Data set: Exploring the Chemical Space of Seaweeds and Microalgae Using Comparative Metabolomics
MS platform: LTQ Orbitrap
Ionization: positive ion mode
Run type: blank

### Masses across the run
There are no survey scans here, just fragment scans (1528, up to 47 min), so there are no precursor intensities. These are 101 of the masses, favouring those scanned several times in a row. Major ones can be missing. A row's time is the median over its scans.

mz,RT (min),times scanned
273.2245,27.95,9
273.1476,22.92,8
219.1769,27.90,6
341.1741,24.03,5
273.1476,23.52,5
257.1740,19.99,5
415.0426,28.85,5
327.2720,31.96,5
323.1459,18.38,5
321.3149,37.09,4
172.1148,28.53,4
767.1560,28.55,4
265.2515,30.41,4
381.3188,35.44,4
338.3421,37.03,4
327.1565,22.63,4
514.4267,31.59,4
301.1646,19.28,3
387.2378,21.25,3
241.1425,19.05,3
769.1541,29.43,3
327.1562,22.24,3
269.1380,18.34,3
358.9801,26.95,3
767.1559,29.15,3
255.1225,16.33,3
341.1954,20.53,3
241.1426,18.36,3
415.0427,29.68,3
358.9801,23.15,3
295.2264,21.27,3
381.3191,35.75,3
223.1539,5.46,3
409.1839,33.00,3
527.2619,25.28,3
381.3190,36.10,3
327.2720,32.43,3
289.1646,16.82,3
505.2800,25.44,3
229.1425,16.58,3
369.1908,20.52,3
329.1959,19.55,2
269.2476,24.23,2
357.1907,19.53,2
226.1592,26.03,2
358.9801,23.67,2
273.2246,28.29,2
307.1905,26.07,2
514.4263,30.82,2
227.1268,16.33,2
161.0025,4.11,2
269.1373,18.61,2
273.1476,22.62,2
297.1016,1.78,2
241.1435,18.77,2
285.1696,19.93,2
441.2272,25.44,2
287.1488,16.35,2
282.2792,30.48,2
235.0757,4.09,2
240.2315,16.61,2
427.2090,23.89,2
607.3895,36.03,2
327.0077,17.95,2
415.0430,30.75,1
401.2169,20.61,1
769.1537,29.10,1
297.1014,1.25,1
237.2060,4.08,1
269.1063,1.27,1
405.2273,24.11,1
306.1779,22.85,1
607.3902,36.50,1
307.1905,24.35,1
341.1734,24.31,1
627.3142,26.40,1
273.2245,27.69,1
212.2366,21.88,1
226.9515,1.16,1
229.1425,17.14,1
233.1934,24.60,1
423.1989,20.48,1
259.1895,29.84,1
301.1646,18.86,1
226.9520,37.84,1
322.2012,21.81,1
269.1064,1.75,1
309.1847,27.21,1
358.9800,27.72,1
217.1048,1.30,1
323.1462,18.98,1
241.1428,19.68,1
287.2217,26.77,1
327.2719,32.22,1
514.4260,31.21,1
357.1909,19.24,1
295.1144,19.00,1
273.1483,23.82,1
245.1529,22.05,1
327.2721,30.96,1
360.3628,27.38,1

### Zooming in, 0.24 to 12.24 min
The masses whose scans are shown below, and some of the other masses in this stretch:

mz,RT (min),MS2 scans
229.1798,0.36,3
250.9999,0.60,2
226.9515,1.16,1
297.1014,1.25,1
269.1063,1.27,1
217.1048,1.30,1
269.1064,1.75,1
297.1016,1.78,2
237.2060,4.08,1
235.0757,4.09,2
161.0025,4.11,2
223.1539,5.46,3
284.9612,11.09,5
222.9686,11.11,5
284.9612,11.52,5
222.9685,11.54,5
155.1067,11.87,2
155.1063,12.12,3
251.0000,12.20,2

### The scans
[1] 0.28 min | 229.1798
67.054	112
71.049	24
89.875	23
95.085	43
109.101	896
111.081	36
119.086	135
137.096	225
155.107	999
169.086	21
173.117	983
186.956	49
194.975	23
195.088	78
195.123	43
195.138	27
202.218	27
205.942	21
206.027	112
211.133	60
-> Ion C13H25O3+, likely [M+H]+ of C13H24O3; structure open. Estimated probability 0.71.
Assigned peaks:
  173.117 C9H17O3+ (loss of C4H8)
  155.107 C9H15O2+ (loss of C4H10O)
  119.086 C9H11+
  109.101 C8H13+
  95.085 C7H11+
  67.054 C5H7+

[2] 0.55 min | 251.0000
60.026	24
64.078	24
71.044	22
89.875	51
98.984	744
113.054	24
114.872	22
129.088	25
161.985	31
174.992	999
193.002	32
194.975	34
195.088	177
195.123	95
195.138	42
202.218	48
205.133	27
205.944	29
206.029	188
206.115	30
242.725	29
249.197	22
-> Best ion formula, uncertain: C6H14Cl2O4P+.

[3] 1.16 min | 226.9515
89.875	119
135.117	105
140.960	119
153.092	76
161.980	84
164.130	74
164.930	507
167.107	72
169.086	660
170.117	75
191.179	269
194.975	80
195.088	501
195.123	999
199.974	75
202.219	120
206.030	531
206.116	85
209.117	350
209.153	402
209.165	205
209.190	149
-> No annotation.

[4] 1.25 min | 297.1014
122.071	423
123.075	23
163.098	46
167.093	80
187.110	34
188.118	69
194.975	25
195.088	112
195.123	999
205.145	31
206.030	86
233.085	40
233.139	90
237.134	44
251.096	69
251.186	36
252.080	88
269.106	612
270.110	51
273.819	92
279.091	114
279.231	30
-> Best ion formula, uncertain: C12H17N4O3S+. Estimated probability 0.81.
Assigned peaks:
  279.091 C12H15N4O2S+ (loss of H2O)
  269.106 C11H17N4O2S+ (loss of CO)
  252.080 C11H14N3O2S+ (loss of CH3NO)
  251.096 C11H15N4OS+ (loss of CH2O2)
  237.134 C11H17N4O2+ (loss of COS)
  233.139 C12H17N4O+ (loss of O2S)
  233.085 C11H13N4S+ (loss of CH2O2 + H2O)
  188.118 C11H14N3+
  167.093 C7H11N4O+
  163.098 C8H11N4+
  122.071 C6H8N3+

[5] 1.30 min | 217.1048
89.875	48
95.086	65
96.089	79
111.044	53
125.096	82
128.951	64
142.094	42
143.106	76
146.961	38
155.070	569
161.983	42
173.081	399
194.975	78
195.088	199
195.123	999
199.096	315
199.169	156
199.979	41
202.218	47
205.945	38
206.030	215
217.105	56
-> Fragments with one fitting formula: 173.081 C8H13O4+.

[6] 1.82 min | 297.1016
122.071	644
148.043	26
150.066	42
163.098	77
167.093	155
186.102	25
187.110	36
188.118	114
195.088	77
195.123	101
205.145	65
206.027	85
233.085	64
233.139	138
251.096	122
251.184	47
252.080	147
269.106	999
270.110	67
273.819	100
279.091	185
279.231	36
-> Best ion formula, uncertain: C12H17N4O3S+. Estimated probability 0.81.
Assigned peaks:
  279.091 C12H15N4O2S+ (loss of H2O)
  269.106 C11H17N4O2S+ (loss of CO)
  252.080 C11H14N3O2S+ (loss of CH3NO)
  251.096 C11H15N4OS+ (loss of CH2O2)
  233.139 C12H17N4O+ (loss of O2S)
  233.085 C11H13N4S+ (loss of CH2O2 + H2O)
  206.027 C10H8NO2S+ (loss of C2H9N3O)
  205.145 C11H17N4+ (loss of CO3S)
  188.118 C11H14N3+
  167.093 C7H11N4O+
  163.098 C8H11N4+
  150.066 C7H8N3O+
  122.071 C6H8N3+

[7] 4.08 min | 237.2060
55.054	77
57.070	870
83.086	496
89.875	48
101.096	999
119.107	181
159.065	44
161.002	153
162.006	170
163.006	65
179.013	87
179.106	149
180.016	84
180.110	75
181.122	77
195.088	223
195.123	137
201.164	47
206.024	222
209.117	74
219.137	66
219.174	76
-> The ion is C12H29O4+. Estimated probability 0.97. Likely class: Organooxygen compounds.
Assigned peaks:
  119.107 C6H15O2+
  101.096 C6H13O+
  83.086 C6H11+
  57.070 C4H9+
  55.054 C4H7+

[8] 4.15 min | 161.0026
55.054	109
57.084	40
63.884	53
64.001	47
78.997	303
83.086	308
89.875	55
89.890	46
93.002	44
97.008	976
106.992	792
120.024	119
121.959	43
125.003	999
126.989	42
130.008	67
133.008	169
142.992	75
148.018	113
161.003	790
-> Mass differences fit CO to 133.008.

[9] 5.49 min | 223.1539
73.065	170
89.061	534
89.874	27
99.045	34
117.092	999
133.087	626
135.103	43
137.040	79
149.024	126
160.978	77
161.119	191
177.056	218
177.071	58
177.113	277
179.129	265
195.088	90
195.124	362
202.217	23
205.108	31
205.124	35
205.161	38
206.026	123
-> Best ion formula, uncertain: C10H23O5+. This spectrum alone may not be enough to confirm it.

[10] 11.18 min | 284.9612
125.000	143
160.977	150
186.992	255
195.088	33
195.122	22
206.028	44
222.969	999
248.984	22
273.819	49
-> Tris(2-chloroethyl) phosphate, C6H12Cl3O4P, [M+H]+, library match (level 2). SMILES ClCCOP(=O)(OCCCl)OCCCl.
Assigned peaks:
  248.984 C6H12Cl2O4P+ (loss of HCl)

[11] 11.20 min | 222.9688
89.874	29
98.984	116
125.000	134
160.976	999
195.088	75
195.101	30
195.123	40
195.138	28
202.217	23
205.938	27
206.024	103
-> The ion is C4H10Cl2O4P+. May be an in-source fragment. Estimated probability 0.95.

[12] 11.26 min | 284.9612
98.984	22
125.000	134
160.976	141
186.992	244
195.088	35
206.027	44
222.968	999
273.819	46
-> Level 2: Tris(2-chloroethyl) phosphate | C6H12Cl3O4P | [M+H]+ | O=P(OCCCl)(OCCCl)OCCCl

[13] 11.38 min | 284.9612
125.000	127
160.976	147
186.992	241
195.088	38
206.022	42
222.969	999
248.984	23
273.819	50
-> Level 2: Tris(2-chloroethyl) phosphate | C6H12Cl3O4P | [M+H]+ | O=P(OCCCl)(OCCCl)OCCCl. Compound class: Organic acids and derivatives > Organic phosphoric acids and derivatives.
Assigned peaks:
  248.984 C6H12Cl2O4P+ (loss of HCl)

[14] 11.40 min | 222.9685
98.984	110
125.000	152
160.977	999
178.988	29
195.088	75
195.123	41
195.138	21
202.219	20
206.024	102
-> The ion is C4H10Cl2O4P+. May be an in-source fragment. Estimated probability 0.95.

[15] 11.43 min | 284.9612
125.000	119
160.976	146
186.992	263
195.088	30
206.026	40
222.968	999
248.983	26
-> Putatively Tris(2-chloroethyl) phosphate (C6H12Cl3O4P, [M+H]+): O=P(OCCCl)(OCCCl)OCCCl

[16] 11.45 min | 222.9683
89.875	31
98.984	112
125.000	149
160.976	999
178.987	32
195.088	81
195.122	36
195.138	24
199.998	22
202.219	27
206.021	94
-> The ion is C4H10Cl2O4P+. May be an in-source fragment. Estimated probability 0.95.

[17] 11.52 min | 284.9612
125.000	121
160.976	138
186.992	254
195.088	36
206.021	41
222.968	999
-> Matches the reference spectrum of Tris(2-chloroethyl) phosphate. Formula C6H12Cl3O4P, ion [M+H]+, structure P(=O)(OCCCl)(OCCCl)OCCCl.

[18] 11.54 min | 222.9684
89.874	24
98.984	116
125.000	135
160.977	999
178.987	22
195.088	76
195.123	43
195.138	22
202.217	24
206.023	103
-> The ion is C4H10Cl2O4P+. May be an in-source fragment. Estimated probability 0.95.

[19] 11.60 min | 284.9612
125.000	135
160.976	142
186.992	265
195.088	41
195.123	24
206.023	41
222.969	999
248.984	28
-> [M+H]+ of Tris(2-chloroethyl) phosphate (C6H12Cl3O4P); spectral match. O=P(OCCCl)(OCCCl)OCCCl.
Assigned peaks:
  248.984 C6H12Cl2O4P+ (loss of HCl)

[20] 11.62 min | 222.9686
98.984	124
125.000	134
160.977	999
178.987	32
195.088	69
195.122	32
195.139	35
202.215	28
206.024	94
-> The ion is C4H10Cl2O4P+. May be an in-source fragment. Estimated probability 0.95.

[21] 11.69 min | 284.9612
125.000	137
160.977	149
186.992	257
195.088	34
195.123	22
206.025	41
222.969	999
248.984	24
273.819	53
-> Tris(2-chloroethyl) phosphate, C6H12Cl3O4P, [M+H]+, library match (level 2). SMILES C(Cl)COP(=O)(OCCCl)OCCCl. Class: Organic acids and derivatives > Organic phosphoric acids and derivatives.
Assigned peaks:
  248.984 C6H12Cl2O4P+ (loss of HCl)

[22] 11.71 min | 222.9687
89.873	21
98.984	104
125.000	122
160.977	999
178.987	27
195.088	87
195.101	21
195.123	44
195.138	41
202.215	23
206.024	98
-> The ion is C4H10Cl2O4P+. May be an in-source fragment. Estimated probability 0.95.

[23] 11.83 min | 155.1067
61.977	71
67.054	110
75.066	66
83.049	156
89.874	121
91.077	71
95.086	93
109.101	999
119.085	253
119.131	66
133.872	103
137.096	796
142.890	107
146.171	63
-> Ion C9H15O2+, likely [M+H]+ of C9H14O2; structure open. Estimated probability 0.91.
Assigned peaks:
  137.096 C9H13O+ (loss of H2O)
  119.085 C9H11+ (loss of 2 H2O)
  109.101 C8H13+ (loss of CH2O2)
  95.086 C7H11+ (loss of C2H4O2)
  83.049 C5H7O+ (loss of C4H8O)
  67.054 C5H7+ (loss of C4H8O2)

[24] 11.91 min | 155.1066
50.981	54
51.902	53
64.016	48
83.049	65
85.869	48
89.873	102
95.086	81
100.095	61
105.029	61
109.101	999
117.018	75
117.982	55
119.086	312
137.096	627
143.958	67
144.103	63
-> Ion C9H15O2+, likely [M+H]+ of C9H14O2; structure open. Estimated probability 0.91.
Assigned peaks:
  137.096 C9H13O+ (loss of H2O)
  119.086 C9H11+ (loss of 2 H2O)
  109.101 C8H13+ (loss of CH2O2)
  95.086 C7H11+ (loss of C2H4O2)
  83.049 C5H7O+ (loss of C4H8O)

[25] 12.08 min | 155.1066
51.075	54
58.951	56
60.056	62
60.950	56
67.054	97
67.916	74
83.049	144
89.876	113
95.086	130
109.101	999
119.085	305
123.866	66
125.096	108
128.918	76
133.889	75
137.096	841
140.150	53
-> Ion C9H15O2+, likely [M+H]+ of C9H14O2; structure open. Estimated probability 0.92.
Assigned peaks:
  137.096 C9H13O+ (loss of H2O)
  125.096 C8H13O+ (loss of CH2O)
  119.085 C9H11+ (loss of 2 H2O)
  109.101 C8H13+ (loss of CH2O2)
  95.086 C7H11+ (loss of C2H4O2)
  83.049 C5H7O+ (loss of C4H8O)
  67.054 C5H7+ (loss of C4H8O2)

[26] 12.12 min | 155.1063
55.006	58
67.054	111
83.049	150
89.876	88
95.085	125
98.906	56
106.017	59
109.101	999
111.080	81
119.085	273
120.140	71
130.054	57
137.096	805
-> The ion is C9H15O2+. Estimated probability 1.00.
Assigned peaks:
  137.096 C9H13O+ (loss of H2O)
  119.085 C9H11+ (loss of 2 H2O)
  111.080 C7H11O+ (loss of C2H4O)
  109.101 C8H13+ (loss of CH2O2)
  95.085 C7H11+ (loss of C2H4O2)
  83.049 C5H7O+ (loss of C4H8O)
  67.054 C5H7+ (loss of C4H8O2)

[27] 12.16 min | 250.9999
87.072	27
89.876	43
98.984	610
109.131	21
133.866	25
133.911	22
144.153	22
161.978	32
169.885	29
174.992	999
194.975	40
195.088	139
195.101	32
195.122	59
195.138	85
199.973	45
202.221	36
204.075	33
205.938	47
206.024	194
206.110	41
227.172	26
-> The ion is C6H14Cl2O4P+. May be an in-source fragment. Estimated probability 0.96.

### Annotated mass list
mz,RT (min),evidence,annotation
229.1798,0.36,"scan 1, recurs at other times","probably C13H24O3 [M+H]+ (perhaps background, or a peak's tail)"
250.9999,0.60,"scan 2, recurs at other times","tentatively C6H14Cl2O4P+ (perhaps background, or a peak's tail)"
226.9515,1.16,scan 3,no label
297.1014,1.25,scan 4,tentatively C12H17N4O3S+
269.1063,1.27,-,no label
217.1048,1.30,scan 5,no label
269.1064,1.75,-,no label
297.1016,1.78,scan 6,tentatively C12H17N4O3S+
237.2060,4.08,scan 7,C12H29O4+
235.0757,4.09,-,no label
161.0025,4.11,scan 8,no label
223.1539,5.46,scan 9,tentatively C10H23O5+
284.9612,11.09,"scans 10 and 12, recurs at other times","putatively Tris(2-chloroethyl) phosphate, C6H12Cl3O4P [M+H]+, usually a lab contaminant (perhaps background, or a peak's tail)"
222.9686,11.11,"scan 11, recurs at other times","probably C4H10Cl2O4P+ (perhaps background, or a peak's tail)"
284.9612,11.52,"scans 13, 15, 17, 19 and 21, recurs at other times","putatively Tris(2-chloroethyl) phosphate, C6H12Cl3O4P [M+H]+, usually a lab contaminant (perhaps background, or a peak's tail)"
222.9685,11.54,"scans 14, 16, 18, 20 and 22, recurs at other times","probably C4H10Cl2O4P+ (perhaps background, or a peak's tail)"
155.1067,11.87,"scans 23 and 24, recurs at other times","probably C9H14O2 [M+H]+ (perhaps background, or a peak's tail)"
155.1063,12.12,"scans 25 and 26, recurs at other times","probably C9H14O2 [M+H]+ (perhaps background, or a peak's tail)"
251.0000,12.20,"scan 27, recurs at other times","probably C6H14Cl2O4P+ (perhaps background, or a peak's tail)"